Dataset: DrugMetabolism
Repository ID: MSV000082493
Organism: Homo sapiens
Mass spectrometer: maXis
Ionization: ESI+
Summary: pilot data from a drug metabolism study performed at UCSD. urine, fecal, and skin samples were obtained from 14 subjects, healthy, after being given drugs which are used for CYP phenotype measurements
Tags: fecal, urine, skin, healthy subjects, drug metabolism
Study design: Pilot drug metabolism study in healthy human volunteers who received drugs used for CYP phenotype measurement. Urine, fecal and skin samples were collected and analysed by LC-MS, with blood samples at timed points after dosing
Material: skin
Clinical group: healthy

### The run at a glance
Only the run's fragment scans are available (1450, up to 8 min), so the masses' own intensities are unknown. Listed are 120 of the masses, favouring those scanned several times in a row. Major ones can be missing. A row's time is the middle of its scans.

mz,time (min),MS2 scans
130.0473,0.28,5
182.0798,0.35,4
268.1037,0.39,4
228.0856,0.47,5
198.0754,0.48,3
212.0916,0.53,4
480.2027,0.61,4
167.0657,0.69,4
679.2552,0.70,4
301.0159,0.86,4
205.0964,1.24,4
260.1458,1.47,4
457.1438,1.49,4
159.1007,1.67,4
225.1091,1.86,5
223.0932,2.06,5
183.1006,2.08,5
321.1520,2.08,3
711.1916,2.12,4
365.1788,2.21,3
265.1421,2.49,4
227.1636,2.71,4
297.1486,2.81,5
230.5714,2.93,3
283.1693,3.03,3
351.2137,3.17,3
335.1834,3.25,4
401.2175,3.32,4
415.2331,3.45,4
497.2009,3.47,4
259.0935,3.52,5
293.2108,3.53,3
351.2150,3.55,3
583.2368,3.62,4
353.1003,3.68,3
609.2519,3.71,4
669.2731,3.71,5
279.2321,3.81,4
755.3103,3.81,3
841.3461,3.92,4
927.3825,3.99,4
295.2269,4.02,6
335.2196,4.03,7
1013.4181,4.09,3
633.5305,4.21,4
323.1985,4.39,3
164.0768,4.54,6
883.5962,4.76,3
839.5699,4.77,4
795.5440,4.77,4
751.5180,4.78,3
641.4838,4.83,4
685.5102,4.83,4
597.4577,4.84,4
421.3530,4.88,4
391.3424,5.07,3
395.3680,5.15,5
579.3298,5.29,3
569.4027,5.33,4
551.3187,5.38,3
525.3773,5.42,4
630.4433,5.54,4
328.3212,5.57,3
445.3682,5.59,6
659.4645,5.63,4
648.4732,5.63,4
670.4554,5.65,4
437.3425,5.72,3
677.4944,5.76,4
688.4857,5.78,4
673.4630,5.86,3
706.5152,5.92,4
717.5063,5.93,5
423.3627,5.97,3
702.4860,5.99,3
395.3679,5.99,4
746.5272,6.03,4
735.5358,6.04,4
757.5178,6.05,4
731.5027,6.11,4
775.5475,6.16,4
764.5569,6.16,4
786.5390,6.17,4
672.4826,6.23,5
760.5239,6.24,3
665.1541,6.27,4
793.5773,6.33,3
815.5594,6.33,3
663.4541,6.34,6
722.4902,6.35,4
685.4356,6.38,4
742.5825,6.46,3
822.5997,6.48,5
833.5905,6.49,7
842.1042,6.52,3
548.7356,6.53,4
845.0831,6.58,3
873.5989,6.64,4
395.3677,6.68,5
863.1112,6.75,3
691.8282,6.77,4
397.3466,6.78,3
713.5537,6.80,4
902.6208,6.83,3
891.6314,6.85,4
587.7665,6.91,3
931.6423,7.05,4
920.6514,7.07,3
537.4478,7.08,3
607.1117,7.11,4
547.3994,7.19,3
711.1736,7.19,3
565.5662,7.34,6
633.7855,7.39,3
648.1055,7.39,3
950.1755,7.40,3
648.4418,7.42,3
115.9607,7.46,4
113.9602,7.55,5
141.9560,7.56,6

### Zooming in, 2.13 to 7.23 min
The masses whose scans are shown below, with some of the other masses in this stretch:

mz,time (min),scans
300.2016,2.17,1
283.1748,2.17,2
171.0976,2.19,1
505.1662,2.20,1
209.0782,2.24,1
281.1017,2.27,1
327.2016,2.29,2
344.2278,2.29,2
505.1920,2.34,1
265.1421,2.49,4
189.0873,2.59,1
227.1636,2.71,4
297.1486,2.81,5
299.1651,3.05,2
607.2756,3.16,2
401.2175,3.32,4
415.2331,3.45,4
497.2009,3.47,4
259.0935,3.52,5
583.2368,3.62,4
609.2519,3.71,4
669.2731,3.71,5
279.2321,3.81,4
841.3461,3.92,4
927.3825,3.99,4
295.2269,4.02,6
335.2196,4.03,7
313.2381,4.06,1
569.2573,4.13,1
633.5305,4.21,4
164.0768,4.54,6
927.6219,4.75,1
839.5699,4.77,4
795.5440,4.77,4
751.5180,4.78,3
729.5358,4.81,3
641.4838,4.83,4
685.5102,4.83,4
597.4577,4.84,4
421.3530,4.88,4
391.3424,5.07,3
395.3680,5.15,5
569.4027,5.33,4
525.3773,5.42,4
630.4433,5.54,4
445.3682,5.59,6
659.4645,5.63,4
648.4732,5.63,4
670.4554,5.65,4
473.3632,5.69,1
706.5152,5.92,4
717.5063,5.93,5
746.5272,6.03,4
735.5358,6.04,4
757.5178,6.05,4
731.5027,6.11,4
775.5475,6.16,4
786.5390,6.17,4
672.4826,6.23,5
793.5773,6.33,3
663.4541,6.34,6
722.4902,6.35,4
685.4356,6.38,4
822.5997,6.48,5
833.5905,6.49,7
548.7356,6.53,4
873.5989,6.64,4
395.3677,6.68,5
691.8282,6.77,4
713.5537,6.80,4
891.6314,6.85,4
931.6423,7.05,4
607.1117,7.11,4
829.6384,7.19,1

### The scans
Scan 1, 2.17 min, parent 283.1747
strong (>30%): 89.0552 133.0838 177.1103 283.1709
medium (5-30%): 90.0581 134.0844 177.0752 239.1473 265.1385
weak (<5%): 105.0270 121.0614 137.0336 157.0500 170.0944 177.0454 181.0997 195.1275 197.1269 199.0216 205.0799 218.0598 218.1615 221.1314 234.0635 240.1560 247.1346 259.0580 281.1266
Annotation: The ion is C12H27O7+. This scan alone may not settle the call. (p = 0.97).
Peak formulas, by exact mass:
  283.1709 C12H27O7+ precursor
  239.1473 C10H23O6+ (C2H4O lost)
  177.1103 C8H17O4+ (C4H10O3 lost)
  133.0838 C6H13O3+ (C6H14O4 lost)

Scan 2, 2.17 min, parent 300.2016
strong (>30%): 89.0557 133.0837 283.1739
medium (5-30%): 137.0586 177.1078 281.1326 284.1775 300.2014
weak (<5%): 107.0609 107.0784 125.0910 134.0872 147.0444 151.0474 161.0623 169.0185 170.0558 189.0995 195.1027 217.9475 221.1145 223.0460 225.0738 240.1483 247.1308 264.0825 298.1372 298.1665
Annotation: Tentative composition C12H30NO7+. Another ion of the same compound would help confirm this. (p = 0.82).
Peak formulas, by exact mass:
  300.2014 C12H30NO7+ precursor
  283.1739 C12H27O7+ (NH3 lost)
  137.0586 C8H9O2+
  133.0837 C6H13O3+

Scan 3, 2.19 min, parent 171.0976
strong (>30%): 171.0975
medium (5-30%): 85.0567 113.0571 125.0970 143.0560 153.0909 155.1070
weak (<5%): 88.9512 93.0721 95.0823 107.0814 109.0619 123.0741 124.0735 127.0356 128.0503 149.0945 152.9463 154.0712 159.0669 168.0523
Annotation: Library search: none. No confident formula. Neutral losses: NH3 to 154.0712, CH2O2 + H2O to 107.0814.

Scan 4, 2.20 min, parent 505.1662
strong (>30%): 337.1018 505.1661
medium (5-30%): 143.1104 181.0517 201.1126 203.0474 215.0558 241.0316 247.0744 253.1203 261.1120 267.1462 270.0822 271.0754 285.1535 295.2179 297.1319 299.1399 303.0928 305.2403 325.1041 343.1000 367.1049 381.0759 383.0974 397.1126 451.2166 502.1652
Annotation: [M+Na]+ of C23H30O11; a weak lead is Hovetrichoside A, COc1cc(C(CO)C(OC2OC(CO)C(O)C(O)C2O)c2ccc(O)c(OC)c2)ccc1O or something close to it. This scan alone may not settle the call. (p = 0.52).
Chance of each structure for C23H30O11 [M+Na]+:
  Hovetrichoside A, COc1cc(C(CO)C(OC2OC(CO)C(O)C(O)C2O)c2ccc(O)c(OC)c2)ccc1O, p=0.30
  something else, p=0.70
Peak formulas, by exact mass:
  505.1661 C23H30NaO11+ precursor
  367.1049 C17H19O9+ (C6H11NaO2 lost)
  325.1041 C17H18NaO5+ (C6H12O6 lost)
  303.0928 C9H19O11+
  285.1535 C11H25O8+
  261.1120 C15H17O4+
  215.0558 C9H11O6+
  201.1126 C10H17O4+

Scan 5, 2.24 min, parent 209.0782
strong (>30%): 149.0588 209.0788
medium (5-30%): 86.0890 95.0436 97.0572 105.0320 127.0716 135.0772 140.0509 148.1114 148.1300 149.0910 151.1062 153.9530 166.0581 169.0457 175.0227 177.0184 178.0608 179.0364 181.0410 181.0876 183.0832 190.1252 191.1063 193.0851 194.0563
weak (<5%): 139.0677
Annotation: The ion is C11H13O4+. This scan alone may not settle the call.

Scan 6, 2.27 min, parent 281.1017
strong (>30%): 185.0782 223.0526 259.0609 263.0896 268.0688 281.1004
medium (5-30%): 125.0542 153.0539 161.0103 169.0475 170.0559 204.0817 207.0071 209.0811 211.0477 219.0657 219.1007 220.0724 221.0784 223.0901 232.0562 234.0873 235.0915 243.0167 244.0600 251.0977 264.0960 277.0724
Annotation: Tentative composition C14H17O6+. Possibly formed in the source.

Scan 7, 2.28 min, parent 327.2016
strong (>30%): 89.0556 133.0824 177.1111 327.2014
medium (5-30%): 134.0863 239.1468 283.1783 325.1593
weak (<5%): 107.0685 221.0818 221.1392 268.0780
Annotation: The ion is C14H31O8+. This scan alone may not settle the call. Much of the strong signal is not assigned to this ion.

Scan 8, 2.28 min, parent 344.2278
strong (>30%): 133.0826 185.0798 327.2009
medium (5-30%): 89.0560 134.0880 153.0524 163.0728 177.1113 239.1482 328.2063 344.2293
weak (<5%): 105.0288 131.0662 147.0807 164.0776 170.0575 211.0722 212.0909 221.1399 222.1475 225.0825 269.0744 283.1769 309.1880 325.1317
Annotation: C14H30O8, seen as [M+NH4]+; assigned to heptaethylene glycol, OCCOCCOCCOCCOCCOCCOCCO. (p = 0.92).
Chance of each structure for C14H30O8 [M+NH4]+:
  heptaethylene glycol, OCCOCCOCCOCCOCCOCCOCCO, p=0.92
  something else, p=0.08
Peak formulas, by exact mass:
  344.2293 C14H34NO8+ precursor
  327.2009 C14H31O8+ (NH3 lost)
  239.1482 C10H23O6+ (C4H11NO2 lost)
  185.0798 C9H13O4+
  177.1113 C8H17O4+
  163.0728 C10H11O2+
  153.0524 C8H9O3+

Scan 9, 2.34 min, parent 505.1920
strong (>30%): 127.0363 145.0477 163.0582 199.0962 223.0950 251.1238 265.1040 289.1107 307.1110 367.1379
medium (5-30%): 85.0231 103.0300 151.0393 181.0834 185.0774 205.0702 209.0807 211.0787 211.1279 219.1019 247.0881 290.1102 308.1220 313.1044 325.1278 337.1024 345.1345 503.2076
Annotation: Ion C22H33O13+, likely [M+H]+ of C22H32O13; structure open. (p = 0.78).
Peak formulas, by exact mass:
  367.1379 C18H23O8+ (C4H10O5 lost)
  325.1278 C16H21O7+ (C6H12O6 lost)
  289.1107 C9H21O10+
  265.1040 C14H17O5+
  251.1238 C14H19O4+
  223.0950 C12H15O4+
  219.1019 C13H15O3+
  211.0787 C7H15O7+
  209.0807 C11H13O4+
  205.0702 C8H13O6+
  199.0962 C10H15O4+
  181.0834 C10H13O3+
  163.0582 C6H11O5+
  151.0393 C8H7O3+
  145.0477 C6H9O4+

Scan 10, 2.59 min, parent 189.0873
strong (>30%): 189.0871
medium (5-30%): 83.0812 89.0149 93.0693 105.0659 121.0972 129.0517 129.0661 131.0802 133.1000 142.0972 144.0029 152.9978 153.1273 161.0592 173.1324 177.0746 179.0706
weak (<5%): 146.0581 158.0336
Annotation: Tentative composition C10H14NaO2+. Another ion of the same compound would help confirm this.

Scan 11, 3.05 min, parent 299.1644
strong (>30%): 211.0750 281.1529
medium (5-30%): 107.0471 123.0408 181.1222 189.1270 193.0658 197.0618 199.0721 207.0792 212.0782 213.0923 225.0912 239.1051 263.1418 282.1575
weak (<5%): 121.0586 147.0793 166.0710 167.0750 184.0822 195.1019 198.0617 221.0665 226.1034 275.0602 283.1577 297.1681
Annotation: Ion C19H23O3+, likely [M+H]+ of C19H22O3; structure open. (p = 0.93).
Chance of each structure for C19H22O3 [M+H]+:
  Acerogenin B, Oc1ccc2cc1Oc1ccc(cc1)CCCCC(O)CC2, p=0.10
  Oc1ccc2cc1-c1cc(ccc1O)CCC(O)CCCC2, p=0.07
  acerogenin A, Oc1ccc2cc1Oc1ccc(cc1)CCC(O)CCCC2, p=0.06
  something else, p=0.77
Peak formulas, by exact mass:
  281.1529 C19H21O2+ (H2O lost)
  263.1418 C19H19O+ (2 H2O lost)
  239.1051 C16H15O2+ (C3H8O lost)
  225.0912 C15H13O2+ (C4H10O lost)
  213.0923 C14H13O2+ (C5H10O lost)
  211.0750 C14H11O2+ (C5H12O lost)
  189.1270 C13H17O+ (C6H6O2 lost)
  181.1222 C11H17O2+ (C8H6O lost)
  107.0471 C7H7O+ (C12H16O2 lost)

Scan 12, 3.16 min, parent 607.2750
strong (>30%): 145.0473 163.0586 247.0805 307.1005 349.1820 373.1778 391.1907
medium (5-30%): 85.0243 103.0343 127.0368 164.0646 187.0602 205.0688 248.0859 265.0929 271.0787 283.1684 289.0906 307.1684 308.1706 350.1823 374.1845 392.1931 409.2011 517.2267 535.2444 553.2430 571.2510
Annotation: Ion C31H43O12+, likely [M+H]+ of C31H42O12; structure open. (p = 0.95).
Peak formulas, by exact mass:
  571.2510 C31H39O10+ (2 H2O lost)
  553.2430 C31H37O9+ (3 H2O lost)
  517.2267 C24H37O12+ (C7H6 lost)
  391.1907 C18H31O9+
  307.1684 C21H23O2+
  307.1005 C12H19O9+
  289.0906 C12H17O8+
  283.1684 C19H23O2+
  271.0787 C12H15O7+
  265.0929 C10H17O8+
  247.0805 C10H15O7+
  205.0688 C8H13O6+
  187.0602 C8H11O5+
  163.0586 C6H11O5+
  145.0473 C6H9O4+
  127.0368 C6H7O3+

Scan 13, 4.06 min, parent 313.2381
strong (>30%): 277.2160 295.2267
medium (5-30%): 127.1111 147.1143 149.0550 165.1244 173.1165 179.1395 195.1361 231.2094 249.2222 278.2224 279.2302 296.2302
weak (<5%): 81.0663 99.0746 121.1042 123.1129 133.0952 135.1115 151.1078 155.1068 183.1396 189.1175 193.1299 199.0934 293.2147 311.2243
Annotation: Ion C18H33O4+, likely [M+H]+ of C18H32O4; structure open. (p = 0.83).
Peak formulas, by exact mass:
  295.2267 C18H31O3+ (H2O lost)
  277.2160 C18H29O2+ (2 H2O lost)
  249.2222 C17H29O+ (CH2O2 + H2O lost)
  231.2094 C17H27+
  195.1361 C12H19O2+ (C6H14O2 lost)
  173.1165 C9H17O3+ (C9H16O lost)
  155.1068 C9H15O2+ (C9H18O2 lost)
  147.1143 C11H15+
  127.1111 C8H15O+ (C10H18O3 lost)

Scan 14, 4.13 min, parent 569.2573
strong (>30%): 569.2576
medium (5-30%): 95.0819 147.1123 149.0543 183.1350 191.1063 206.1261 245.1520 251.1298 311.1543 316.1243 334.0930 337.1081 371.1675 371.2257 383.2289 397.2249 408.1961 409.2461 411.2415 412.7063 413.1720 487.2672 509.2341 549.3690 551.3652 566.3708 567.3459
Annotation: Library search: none. No confident formula. Neutral losses: C2H4O2 to 509.2341, C12H20O10 to 245.1520.

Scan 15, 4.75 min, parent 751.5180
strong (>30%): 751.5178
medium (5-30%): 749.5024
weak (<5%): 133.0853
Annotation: The ion is C37H76NaO13+. Another ion of the same compound would help confirm this.

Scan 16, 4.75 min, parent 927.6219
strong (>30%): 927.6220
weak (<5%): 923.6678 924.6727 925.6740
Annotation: Tentative composition C46H93N2O12P2+. Another ion of the same compound would help confirm this.

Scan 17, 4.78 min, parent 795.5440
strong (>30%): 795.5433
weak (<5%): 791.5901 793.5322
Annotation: Tentative composition C39H80NaO14+. Another ion of the same compound would help confirm this.

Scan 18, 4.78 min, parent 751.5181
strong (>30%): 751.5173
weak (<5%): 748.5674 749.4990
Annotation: The ion is C37H76NaO13+. Another ion of the same compound would help confirm this.

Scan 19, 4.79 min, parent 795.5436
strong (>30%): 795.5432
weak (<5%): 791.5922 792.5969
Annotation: Tentative composition C39H80NaO14+. Another ion of the same compound would help confirm this.

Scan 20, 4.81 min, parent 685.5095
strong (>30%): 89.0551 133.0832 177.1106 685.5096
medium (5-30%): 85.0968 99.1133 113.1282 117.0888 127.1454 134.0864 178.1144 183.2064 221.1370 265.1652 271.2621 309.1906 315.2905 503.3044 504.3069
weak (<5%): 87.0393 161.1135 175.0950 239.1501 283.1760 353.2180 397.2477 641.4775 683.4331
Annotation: Tentative composition C35H73O12+. This scan alone may not settle the call.

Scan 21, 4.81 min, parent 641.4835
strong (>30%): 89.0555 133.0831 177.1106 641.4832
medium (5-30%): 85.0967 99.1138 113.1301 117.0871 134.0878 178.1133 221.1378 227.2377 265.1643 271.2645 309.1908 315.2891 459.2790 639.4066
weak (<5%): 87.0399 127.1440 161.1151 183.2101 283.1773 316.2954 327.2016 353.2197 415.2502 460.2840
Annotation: The ion is C33H69O11+.

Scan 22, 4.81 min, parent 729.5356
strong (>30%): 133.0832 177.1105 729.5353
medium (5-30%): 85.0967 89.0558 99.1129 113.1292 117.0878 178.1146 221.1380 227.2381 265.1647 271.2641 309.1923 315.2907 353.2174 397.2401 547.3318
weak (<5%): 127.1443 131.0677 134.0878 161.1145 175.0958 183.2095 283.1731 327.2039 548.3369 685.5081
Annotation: The ion is C37H77O13+.

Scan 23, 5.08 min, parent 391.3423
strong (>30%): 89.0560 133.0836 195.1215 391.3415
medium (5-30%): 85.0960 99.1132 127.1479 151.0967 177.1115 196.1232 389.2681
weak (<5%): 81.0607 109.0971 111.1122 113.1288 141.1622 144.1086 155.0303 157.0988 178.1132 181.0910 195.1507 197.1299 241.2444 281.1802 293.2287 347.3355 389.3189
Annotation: Ion C22H47O5+, likely [M+H]+ of C22H46O5; structure open. (p = 0.95).
Chance of each structure for C22H46O5 [M+H]+:
  2-[2-[2-(2-tetradecoxyethoxy)ethoxy]ethoxy]ethanol, CCCCCCCCCCCCCCOCCOCCOCCOCCO, p=0.48
  something else, p=0.52
Peak formulas, by exact mass:
  391.3415 C22H47O5+ precursor
  195.1215 C8H19O5+ (C14H28 lost)
  151.0967 C6H15O4+
  127.1479 C9H19+

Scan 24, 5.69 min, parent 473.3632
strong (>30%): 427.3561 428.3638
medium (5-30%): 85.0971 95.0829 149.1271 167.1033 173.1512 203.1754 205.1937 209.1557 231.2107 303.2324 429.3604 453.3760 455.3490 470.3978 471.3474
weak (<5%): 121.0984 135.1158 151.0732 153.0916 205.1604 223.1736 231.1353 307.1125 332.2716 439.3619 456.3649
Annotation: The ion is C30H49O4+. (p = 0.98).
Peak formulas, by exact mass:
  455.3490 C30H47O3+ (H2O lost)
  427.3561 C29H47O2+ (CH2O2 lost)
  303.2324 C20H31O2+ (C10H18O2 lost)
  231.2107 C17H27+
  231.1353 C15H19O2+
  205.1937 C15H25+
  173.1512 C10H21O2+
  151.0732 C9H11O2+
  135.1158 C10H15+

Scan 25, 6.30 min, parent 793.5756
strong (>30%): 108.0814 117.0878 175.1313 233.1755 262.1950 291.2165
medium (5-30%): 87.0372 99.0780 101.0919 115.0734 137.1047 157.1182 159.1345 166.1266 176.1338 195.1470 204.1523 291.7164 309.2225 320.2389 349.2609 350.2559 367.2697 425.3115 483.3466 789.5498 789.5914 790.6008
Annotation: The ion is C44H83NaO8P+. Another ion of the same compound would help confirm this. (p = 0.91).
Peak formulas, by exact mass:
  233.1755 C12H25O4+
  175.1313 C9H19O3+
  115.0734 C6H11O2+

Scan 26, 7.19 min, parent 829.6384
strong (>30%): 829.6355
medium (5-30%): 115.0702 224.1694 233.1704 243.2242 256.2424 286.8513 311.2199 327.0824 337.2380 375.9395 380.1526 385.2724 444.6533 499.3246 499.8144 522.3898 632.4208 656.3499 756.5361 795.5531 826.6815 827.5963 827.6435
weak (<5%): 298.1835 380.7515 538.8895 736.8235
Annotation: Tentative composition C46H90N2O8P+. Another ion of the same compound would help confirm this.

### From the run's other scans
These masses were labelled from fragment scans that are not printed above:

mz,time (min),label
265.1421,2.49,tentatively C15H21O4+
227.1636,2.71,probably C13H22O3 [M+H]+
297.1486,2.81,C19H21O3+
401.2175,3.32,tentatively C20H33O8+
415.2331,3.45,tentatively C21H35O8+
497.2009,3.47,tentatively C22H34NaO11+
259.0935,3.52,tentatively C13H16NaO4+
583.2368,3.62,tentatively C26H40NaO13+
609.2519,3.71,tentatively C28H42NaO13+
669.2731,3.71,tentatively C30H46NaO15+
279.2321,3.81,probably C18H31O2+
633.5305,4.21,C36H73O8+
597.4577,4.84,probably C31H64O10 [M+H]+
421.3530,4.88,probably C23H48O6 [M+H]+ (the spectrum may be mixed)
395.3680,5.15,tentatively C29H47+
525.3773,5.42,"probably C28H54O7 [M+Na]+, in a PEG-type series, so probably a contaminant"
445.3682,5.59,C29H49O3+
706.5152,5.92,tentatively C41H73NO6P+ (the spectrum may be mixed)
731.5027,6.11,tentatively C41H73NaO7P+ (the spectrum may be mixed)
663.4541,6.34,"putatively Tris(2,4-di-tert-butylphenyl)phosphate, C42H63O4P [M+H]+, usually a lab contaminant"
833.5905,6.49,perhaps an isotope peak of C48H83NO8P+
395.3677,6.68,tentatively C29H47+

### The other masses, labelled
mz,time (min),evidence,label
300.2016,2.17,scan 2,tentatively C12H30NO7+
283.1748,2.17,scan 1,"probably C12H27O7+, in a PEG-type series, so probably a contaminant"
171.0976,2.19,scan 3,unassigned
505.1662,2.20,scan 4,"tentatively Hovetrichoside A or an isomer, C23H30O11 [M+Na]+"
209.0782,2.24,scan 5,probably C11H13O4+
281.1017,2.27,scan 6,tentatively C14H17O6+
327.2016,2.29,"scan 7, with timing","probably [M+H]+ of the molecule that gives 344.2278 (heptaethylene glycol), usually a lab contaminant"
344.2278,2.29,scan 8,"heptaethylene glycol, C14H30O8 [M+NH4]+, usually a lab contaminant"
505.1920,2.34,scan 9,probably C22H32O13 [M+H]+
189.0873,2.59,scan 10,tentatively C10H14NaO2+
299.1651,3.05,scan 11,probably C19H22O3 [M+H]+
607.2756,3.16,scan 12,probably C31H42O12 [M+H]+
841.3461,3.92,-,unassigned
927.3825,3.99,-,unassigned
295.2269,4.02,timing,probably [M+H-H2O]+ of the molecule that gives 313.2381 (C18H32O4)
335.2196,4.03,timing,probably [M+Na]+ of the molecule that gives 313.2381 (C18H32O4)
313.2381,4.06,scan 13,probably C18H32O4 [M+H]+
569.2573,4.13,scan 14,unassigned
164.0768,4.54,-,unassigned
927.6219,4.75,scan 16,tentatively C46H93N2O12P2+
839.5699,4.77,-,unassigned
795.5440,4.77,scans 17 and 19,tentatively C39H80NaO14+
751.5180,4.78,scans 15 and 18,probably C37H76NaO13+
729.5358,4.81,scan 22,probably C37H77O13+
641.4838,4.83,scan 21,probably C33H69O11+
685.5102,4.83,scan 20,tentatively C35H73O12+
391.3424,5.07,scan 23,probably C22H46O5 [M+H]+
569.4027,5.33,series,"probably a PEG-type polymer or detergent, one of a series 44.026 Da apart in neutral mass"
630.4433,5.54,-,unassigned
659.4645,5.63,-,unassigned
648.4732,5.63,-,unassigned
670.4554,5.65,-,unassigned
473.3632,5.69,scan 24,C30H49O4+
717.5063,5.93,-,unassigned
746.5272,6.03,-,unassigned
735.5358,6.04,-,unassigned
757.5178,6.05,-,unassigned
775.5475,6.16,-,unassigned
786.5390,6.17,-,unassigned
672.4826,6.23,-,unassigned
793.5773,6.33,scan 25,probably C44H83NaO8P+
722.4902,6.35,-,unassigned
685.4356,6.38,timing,"probably [M+Na]+ of the molecule that gives 663.4541 (putatively Tris(2,4-di-tert-butylphenyl)phosphate), usually a lab contaminant"
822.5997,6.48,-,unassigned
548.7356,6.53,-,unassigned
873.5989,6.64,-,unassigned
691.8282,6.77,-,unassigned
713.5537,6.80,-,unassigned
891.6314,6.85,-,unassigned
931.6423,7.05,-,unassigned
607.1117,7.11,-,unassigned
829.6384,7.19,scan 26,tentatively C46H90N2O8P+

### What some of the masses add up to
- At 2.29 min, 2 masses probably come from one molecule, heptaethylene glycol (C14H30O8), usually a lab contaminant: 344.2278 [M+NH4]+ and 327.2016 [M+H]+.
- At 4.06 min, 3 masses probably come from one molecule, C18H32O4: 313.2381 [M+H]+, 335.2196 [M+Na]+ and 295.2269 [M+H-H2O]+.
- At 6.34 min, 2 masses probably come from one molecule, putatively Tris(2,4-di-tert-butylphenyl)phosphate (C42H63O4P), usually a lab contaminant: 663.4541 [M+H]+ and 685.4356 [M+Na]+.